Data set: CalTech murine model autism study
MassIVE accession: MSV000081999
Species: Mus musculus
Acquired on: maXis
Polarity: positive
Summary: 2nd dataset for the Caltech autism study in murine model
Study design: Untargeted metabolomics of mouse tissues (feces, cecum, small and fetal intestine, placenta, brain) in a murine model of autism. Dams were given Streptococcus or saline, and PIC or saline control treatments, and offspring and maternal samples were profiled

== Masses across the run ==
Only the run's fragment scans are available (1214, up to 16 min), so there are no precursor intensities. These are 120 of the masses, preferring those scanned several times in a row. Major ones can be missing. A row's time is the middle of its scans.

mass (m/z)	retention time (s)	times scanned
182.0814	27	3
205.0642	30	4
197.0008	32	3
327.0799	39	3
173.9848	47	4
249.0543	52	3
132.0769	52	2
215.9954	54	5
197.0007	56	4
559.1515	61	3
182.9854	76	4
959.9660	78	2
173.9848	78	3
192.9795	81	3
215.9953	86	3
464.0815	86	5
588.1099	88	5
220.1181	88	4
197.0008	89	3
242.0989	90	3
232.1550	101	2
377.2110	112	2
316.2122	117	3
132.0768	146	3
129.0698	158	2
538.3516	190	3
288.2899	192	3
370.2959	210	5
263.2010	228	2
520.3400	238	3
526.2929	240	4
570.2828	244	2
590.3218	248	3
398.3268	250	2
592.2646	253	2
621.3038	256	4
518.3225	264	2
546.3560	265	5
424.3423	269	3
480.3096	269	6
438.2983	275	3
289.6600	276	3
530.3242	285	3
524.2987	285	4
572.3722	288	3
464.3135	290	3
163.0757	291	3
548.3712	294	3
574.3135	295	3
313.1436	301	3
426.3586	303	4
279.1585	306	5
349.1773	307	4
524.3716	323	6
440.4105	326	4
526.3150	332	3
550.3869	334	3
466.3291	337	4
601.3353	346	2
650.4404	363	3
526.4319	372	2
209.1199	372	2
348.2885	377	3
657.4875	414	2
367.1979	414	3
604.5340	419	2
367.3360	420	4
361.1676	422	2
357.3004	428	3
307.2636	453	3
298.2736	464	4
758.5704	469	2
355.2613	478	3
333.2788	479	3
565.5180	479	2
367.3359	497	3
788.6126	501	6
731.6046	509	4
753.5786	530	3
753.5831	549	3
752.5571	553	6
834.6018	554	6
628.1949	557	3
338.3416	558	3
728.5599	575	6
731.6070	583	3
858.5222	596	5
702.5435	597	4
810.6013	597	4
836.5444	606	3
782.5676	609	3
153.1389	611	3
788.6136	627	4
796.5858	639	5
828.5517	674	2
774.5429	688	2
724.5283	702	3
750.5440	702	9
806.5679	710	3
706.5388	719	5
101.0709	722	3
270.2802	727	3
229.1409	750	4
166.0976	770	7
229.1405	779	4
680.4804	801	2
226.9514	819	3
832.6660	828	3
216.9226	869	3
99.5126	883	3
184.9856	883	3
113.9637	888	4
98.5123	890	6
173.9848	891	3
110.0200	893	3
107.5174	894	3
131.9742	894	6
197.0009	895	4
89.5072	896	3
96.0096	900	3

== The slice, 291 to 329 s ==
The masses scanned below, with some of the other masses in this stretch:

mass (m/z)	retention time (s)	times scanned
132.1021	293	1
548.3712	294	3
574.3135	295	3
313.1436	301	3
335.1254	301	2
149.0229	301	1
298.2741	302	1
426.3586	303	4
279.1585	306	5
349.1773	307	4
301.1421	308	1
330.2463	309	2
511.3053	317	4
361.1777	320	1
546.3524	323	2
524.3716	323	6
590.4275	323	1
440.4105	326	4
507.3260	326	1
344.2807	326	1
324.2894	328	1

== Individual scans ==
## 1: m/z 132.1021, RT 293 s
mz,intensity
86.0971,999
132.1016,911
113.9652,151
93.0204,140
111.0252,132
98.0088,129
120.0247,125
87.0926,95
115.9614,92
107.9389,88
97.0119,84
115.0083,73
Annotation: [M+H]+ of C6H13NO2; a weak lead is Leucine, CC(C)CC(N)C(=O)O or something close to it. (p = 0.52). Class: Carboxylic acids and derivatives. This scan alone may not settle the call.
Peak formulas, by exact mass:
- 86.0971 C5H12N+ (loss of CH2O2)
- 132.1016 precursor

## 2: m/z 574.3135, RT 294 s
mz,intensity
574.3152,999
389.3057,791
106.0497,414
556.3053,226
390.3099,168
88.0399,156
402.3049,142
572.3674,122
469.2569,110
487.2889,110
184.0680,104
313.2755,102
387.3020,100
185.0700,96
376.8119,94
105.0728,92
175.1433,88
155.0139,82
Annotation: Likely the lipid LPS 22:4 (C28H48NO9P, [M+H]+). (p = 0.74).
Peak formulas, by exact mass:
- 88.0399 C3H6NO2+
- 106.0497 C3H8NO3+
- 313.2755 C19H37O3+
- 387.3020 C22H44O3P+ (loss of C6H5NO6)
- 389.3057 C25H41O3+ (loss of C3H8NO6P)
- 556.3053 C28H47NO8P+ (loss of H2O)
- 574.3152 precursor

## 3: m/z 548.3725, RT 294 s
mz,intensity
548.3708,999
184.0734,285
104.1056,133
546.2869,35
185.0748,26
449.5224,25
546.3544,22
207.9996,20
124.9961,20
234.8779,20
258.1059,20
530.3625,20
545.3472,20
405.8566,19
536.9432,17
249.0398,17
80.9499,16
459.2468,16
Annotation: Likely the lipid LPC 20:2 (C28H54NO7P, [M+H]+). (p = 0.74).
Peak formulas, by exact mass:
- 184.0734 C5H15NO4P+
- 530.3625 C28H53NO6P+ (loss of H2O)
- 548.3708 precursor

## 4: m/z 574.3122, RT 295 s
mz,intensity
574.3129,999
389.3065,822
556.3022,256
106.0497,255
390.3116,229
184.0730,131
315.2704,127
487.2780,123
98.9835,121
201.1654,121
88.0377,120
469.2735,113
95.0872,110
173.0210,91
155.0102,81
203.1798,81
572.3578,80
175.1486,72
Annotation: Likely the lipid LPS 22:4 (C28H48NO9P, [M+H]+). (p = 0.74).
Peak formulas, by exact mass:
- 98.9835 H4O4P+
- 106.0497 C3H8NO3+
- 155.0102 C3H8O5P+
- 173.0210 C3H10O6P+
- 175.1486 C13H19+
- 184.0730 C5H15NO4P+
- 203.1798 C15H23+
- 315.2704 C22H35O+
- 389.3065 C25H41O3+ (loss of C3H8NO6P)
- 469.2735 C25H42O6P+ (loss of C3H7NO3)
- 556.3022 C28H47NO8P+ (loss of H2O)
- 574.3129 precursor

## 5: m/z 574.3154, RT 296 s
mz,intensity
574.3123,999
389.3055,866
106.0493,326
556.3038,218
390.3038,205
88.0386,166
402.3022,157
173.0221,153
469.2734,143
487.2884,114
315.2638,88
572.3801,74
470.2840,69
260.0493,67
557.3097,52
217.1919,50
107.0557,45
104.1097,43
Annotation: Lipid LPS 22:4 (C28H48NO9P, [M+H]+); chains and positions are not fixed. (p = 0.92).
Peak formulas, by exact mass:
- 88.0386 C3H6NO2+
- 106.0493 C3H8NO3+
- 173.0221 C3H10O6P+
- 389.3055 C25H41O3+ (loss of C3H8NO6P)
- 402.3022 C25H40NO3+ (loss of C3H9O6P)
- 469.2734 C25H42O6P+ (loss of C3H7NO3)
- 556.3038 C28H47NO8P+ (loss of H2O)
- 574.3123 precursor

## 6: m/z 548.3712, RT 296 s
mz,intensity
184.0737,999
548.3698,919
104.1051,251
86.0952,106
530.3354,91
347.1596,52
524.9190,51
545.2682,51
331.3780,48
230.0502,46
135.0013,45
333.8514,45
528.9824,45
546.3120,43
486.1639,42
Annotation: Tentatively the lipid LPC 20:2 or its isomer PC O-20:2 (C28H54NO7P, [M+H]+). (p = 0.58).
Peak formulas, by exact mass:
- 184.0737 C5H15NO4P+
- 548.3698 precursor

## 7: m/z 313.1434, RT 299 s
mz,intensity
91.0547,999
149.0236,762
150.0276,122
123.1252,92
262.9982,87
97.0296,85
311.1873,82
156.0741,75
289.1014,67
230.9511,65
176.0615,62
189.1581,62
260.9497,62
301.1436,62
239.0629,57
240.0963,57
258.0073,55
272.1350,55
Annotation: [M+H]+ of C19H20O4; a weak lead is Benzyl butyl phthalate, CCCCOC(=O)c1ccccc1C(=O)OCc1ccccc1 or something close to it. (p = 0.54). Class: Benzene and substituted derivatives. This scan alone may not settle the call.
Peak formulas, by exact mass:
- 91.0547 C7H7+
- 97.0296 C5H5O2+
- 149.0236 C8H5O3+ (loss of C11H16O)

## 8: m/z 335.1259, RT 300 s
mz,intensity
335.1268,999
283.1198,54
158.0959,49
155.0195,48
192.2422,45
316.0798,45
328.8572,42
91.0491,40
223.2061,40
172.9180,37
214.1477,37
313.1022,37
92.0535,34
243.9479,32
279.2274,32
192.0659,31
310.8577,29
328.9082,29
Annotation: Elutes with scan 7, and together they fit one molecule, C19H20O4, as [M+H]+ there and [M+Na]+ here. The ion is then C19H20NaO4+.

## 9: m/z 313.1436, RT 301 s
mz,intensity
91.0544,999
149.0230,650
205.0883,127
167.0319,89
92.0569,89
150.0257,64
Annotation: [M+H]+ of C19H20O4; a weak lead is Benzyl butyl phthalate, CCCCOC(=O)c1ccccc1C(=O)OCc1ccccc1 or something close to it. (p = 0.54). Class: Benzene and substituted derivatives. This scan alone may not settle the call.
Peak formulas, by exact mass:
- 91.0544 C7H7+
- 149.0230 C8H5O3+ (loss of C11H16O)

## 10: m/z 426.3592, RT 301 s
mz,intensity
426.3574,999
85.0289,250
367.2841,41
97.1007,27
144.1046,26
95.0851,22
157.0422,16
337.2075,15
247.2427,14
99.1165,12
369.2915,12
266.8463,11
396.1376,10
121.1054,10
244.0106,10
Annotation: Ion formula C25H48NO4+; adduct and structure open. (p = 0.99). Class: Fatty Acyls.
Peak formulas, by exact mass:
- 85.0289 C4H5O2+
- 95.0851 C7H11+
- 97.1007 C7H13+
- 99.1165 C7H15+
- 247.2427 C18H31+ (loss of C7H17NO4)
- 367.2841 C22H39O4+ (loss of C3H9N)
- 426.3574 precursor

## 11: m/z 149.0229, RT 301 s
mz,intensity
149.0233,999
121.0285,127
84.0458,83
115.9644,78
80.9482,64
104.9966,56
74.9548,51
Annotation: Ion formula C8H5O3+; adduct and structure open. May be an in-source fragment.

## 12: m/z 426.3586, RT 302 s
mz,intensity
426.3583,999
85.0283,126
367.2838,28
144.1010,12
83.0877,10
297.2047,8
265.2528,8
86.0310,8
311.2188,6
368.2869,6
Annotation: Ion formula C25H48NO4+; adduct and structure open. (p = 1.00). Class: Fatty Acyls.
Peak formulas, by exact mass:
- 85.0283 C4H5O2+
- 265.2528 C18H33O+ (loss of C7H15NO3)
- 367.2838 C22H39O4+ (loss of C3H9N)
- 426.3583 precursor

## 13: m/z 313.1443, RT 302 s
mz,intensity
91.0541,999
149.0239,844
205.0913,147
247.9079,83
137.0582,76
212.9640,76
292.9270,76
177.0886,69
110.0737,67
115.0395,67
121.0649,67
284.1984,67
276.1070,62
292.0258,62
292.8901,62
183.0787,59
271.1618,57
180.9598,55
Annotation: [M+H]+ of C19H20O4; probably Benzyl butyl phthalate, CCCCOC(=O)c1ccccc1C(=O)OCc1ccccc1 or a near isomer. This scan alone may not settle the call. (p = 0.81).
Peak formulas, by exact mass:
- 91.0541 C7H7+
- 115.0395 C5H7O3+ (loss of C14H14O)
- 121.0649 C8H9O+ (loss of C11H12O3)
- 149.0239 C8H5O3+ (loss of C11H16O)

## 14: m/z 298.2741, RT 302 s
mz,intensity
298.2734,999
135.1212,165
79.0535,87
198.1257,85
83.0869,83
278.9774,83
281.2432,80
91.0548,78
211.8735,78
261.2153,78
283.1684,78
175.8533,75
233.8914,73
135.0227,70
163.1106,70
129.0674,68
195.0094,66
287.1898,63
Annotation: Ion formula C18H36NO2+; adduct and structure open.

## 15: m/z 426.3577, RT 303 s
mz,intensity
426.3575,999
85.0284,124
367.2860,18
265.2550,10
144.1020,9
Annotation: Ion formula C25H48NO4+; adduct and structure open. (p = 1.00). Class: Fatty Acyls.
Peak formulas, by exact mass:
- 85.0284 C4H5O2+
- 144.1020 C7H14NO2+
- 367.2860 C22H39O4+ (loss of C3H9N)
- 426.3575 precursor

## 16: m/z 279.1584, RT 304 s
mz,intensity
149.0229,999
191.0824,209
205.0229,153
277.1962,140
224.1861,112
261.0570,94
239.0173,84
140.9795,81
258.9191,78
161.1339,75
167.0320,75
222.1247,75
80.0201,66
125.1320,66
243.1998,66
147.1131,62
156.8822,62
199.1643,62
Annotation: Likely formula C16H22O4 ([M+H]+, ion C16H23O4+). (p = 0.84). Class: Benzene and substituted derivatives.
Possible structures for C16H22O4 [M+H]+ (probability):
- Dibutyl phthalate, CCCCOC(=O)c1ccccc1C(=O)OCCCC: 0.09
- Diisobutyl phthalate, CC(C)COC(=O)c1ccccc1C(=O)OCC(C)C: 0.05
- Octyl hydrogen phthalate, CCCCCCCCOC(=O)c1ccccc1C(=O)O: 0.04
- not listed: 0.82
Peak formulas, by exact mass:
- 125.1320 C9H17+ (loss of C7H6O4)
- 149.0229 C8H5O3+ (loss of C8H18O)

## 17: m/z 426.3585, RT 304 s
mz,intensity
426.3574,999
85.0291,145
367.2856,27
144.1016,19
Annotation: Ion formula C25H48NO4+; adduct and structure open. (p = 1.00). Class: Fatty Acyls.
Peak formulas, by exact mass:
- 85.0291 C4H5O2+
- 144.1016 C7H14NO2+
- 367.2856 C22H39O4+ (loss of C3H9N)
- 426.3574 precursor

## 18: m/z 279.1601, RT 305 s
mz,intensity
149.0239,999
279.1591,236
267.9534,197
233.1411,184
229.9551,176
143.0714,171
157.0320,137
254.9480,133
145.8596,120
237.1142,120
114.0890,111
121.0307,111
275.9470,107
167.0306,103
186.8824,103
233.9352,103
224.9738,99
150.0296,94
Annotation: Likely formula C16H22O4 ([M+H]+, ion C16H23O4+).

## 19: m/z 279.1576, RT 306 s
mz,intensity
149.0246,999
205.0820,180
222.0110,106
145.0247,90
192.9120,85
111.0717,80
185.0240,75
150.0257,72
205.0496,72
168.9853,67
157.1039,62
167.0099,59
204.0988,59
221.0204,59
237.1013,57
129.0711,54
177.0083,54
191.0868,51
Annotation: Ion formula C16H23O4+; adduct and structure open. This scan alone may not settle the call.

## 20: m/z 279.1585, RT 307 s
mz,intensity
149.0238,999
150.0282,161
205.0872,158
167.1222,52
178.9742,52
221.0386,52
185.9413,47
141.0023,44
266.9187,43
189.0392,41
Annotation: [M+H]+ of C16H22O4; a weak lead is Dibutyl phthalate, CCCCOC(=O)c1ccccc1C(=O)OCCCC or something close to it. (p = 0.55). Class: Benzene and substituted derivatives.
Possible structures for C16H22O4 [M+H]+ (probability):
- Dibutyl phthalate, CCCCOC(=O)c1ccccc1C(=O)OCCCC: 0.33
- Butyl isobutyl phthalate, CCCCOC(=O)c1ccccc1C(=O)OCC(C)C: 0.13
- Diisobutyl phthalate, CC(C)COC(=O)c1ccccc1C(=O)OCC(C)C: 0.06
- not listed: 0.48
Peak formulas, by exact mass:
- 149.0238 C8H5O3+ (loss of C8H18O)
- 205.0872 C12H13O3+ (loss of C4H10O)

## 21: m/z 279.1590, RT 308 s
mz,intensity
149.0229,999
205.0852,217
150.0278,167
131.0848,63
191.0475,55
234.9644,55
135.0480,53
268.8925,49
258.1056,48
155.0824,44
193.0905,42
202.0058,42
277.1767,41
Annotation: Likely formula C16H22O4 ([M+H]+, ion C16H23O4+). (p = 0.84). Class: Benzene and substituted derivatives. This scan alone may not settle the call.
Possible structures for C16H22O4 [M+H]+ (probability):
- Dibutyl phthalate, CCCCOC(=O)c1ccccc1C(=O)OCCCC: 0.13
- Dibutyl terephthalate, CCCCOC(=O)c1ccc(C(=O)OCCCC)cc1: 0.04
- Octyl hydrogen phthalate, CCCCCCCCOC(=O)c1ccccc1C(=O)O: 0.03
- not listed: 0.80
Peak formulas, by exact mass:
- 149.0229 C8H5O3+ (loss of C8H18O)
- 205.0852 C12H13O3+ (loss of C4H10O)

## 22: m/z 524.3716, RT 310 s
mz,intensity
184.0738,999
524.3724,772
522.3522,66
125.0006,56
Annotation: Ion formula C26H55NO7P+; adduct and structure open. (p = 1.00). Class: Glycerophospholipids.
Peak formulas, by exact mass:
- 125.0006 C2H6O4P+
- 184.0738 C5H15NO4P+
- 524.3724 precursor

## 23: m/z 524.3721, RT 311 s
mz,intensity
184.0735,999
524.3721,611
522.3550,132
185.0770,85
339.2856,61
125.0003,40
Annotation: Ion formula C26H55NO7P+; adduct and structure open. (p = 1.00). Class: Glycerophospholipids.
Peak formulas, by exact mass:
- 125.0003 C2H6O4P+
- 184.0735 C5H15NO4P+
- 524.3721 precursor

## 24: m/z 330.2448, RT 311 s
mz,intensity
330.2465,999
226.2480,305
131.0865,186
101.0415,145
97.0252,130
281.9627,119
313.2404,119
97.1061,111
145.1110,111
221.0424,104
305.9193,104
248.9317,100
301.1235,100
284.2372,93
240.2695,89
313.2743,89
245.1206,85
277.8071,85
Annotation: Best ion formula, uncertain: C18H36NO2S+. This scan alone may not settle the call.

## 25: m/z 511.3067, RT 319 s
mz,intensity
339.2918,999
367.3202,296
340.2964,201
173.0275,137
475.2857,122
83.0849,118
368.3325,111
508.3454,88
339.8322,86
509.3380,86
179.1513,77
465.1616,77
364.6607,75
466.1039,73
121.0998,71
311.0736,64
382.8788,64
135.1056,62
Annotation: Mass differences fit 2 H2O to 475.2857. By mass alone: 83.0849 C6H11+.

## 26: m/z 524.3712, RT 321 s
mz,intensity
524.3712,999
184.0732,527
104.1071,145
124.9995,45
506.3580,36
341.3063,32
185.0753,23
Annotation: Lipid: LPC 18:0 (C26H54NO7P, [M+H]+). Branching and the place of the chain on the backbone are not determined.
Peak formulas, by exact mass:
- 104.1071 C5H14NO+
- 124.9995 C2H6O4P+
- 184.0732 C5H15NO4P+
- 341.3063 C21H41O3+ (loss of C5H14NO4P)
- 524.3712 precursor

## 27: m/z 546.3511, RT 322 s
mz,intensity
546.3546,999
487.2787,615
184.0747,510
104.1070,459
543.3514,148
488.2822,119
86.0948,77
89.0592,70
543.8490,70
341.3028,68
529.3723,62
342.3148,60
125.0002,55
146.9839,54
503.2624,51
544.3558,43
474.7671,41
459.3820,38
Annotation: Elutes with scan 26, and together they fit one molecule, C26H54NO7P, as [M+H]+ there and [M+Na]+ here. Tentatively the lipid LPC 18:0 (C26H54NO7P, [M+Na]+). This scan alone may not settle the call. (p = 0.62).
Peak formulas, by exact mass:
- 104.1070 C5H14NO+
- 146.9839 C4H4O4P+
- 487.2787 C23H45NaO7P+ (loss of C3H9N)
- 546.3546 precursor

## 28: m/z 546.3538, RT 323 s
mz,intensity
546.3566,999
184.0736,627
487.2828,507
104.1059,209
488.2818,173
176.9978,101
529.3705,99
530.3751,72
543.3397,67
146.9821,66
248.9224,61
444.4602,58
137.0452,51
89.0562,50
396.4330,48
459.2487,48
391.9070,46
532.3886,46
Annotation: Appears at about the same time as scan 26, and the two masses fit one molecule, C26H54NO7P, as [M+H]+ there and [M+Na]+ here. The ion is then C26H54NNaO7P+.
Peak formulas, by exact mass:
- 146.9821 C2H5NaO4P+
- 459.2487 C21H41NaO7P+ (loss of C5H13N)
- 487.2828 C23H45NaO7P+ (loss of C3H9N)
- 546.3566 precursor

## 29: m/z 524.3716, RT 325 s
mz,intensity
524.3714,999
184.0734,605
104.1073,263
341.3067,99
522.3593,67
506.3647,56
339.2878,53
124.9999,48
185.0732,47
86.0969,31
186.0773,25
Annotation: [M+H]+ of LPC 18:0, C26H54NO7P (rule-based lipid annotation). Branching and the place of the chain on the backbone are not determined.
Peak formulas, by exact mass:
- 86.0969 C5H12N+
- 104.1073 C5H14NO+
- 124.9999 C2H6O4P+
- 184.0734 C5H15NO4P+
- 341.3067 C21H41O3+ (loss of C5H14NO4P)
- 524.3714 precursor

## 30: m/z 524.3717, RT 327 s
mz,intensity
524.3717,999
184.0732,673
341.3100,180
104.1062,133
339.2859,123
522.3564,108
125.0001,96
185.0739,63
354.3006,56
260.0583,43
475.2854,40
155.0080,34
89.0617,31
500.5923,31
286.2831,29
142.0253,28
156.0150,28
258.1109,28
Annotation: LPC 18:0, C26H54NO7P, [M+H]+; lysophosphatidylcholine by its class-specific fragments.
Peak formulas, by exact mass:
- 125.0001 C2H6O4P+
- 184.0732 C5H15NO4P+
- 258.1109 C8H21NO6P+
- 341.3100 C24H39N+•
- 354.3006 C21H40NO3+
- 524.3717 precursor

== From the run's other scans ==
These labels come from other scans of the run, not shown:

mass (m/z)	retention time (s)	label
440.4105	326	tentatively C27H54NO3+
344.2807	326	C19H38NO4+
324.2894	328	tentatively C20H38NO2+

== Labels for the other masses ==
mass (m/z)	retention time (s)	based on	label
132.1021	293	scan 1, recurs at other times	tentatively Leucine or an isomer, C6H13NO2 [M+H]+ (perhaps background, or a peak's tail)
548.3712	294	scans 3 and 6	likely LPC 20:2, C28H54NO7P [M+H]+
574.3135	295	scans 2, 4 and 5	likely LPS 22:4, C28H48NO9P [M+H]+
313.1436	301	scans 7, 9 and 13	likely Benzyl butyl phthalate or an isomer, C19H20O4 [M+H]+, usually a lab contaminant
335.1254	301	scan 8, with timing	probably [M+Na]+ of the molecule that gives 313.1436 (likely Benzyl butyl phthalate or an isomer), usually a lab contaminant
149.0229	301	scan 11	probably C8H5O3+
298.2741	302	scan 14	probably C18H36NO2+
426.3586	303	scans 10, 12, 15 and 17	C25H48NO4+
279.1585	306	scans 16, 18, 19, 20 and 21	tentatively Dibutyl phthalate or an isomer, C16H22O4 [M+H]+, usually a lab contaminant
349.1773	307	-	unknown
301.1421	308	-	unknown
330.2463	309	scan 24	tentatively C18H36NO2S+
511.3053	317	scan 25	unknown
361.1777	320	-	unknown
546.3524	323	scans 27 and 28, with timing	probably [M+Na]+ of the molecule that gives 524.3716 (LPC 18:0)
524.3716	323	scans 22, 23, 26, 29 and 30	LPC 18:0, C26H54NO7P [M+H]+
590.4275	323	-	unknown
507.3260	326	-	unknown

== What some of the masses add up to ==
- At 301 s, 2 masses probably come from one molecule, likely Benzyl butyl phthalate or an isomer (C19H20O4), usually a lab contaminant: 313.1436 [M+H]+ and 335.1254 [M+Na]+.
- At 323 s, 2 masses probably come from one molecule, LPC 18:0 (C26H54NO7P): 524.3716 [M+H]+ and 546.3524 [M+Na]+.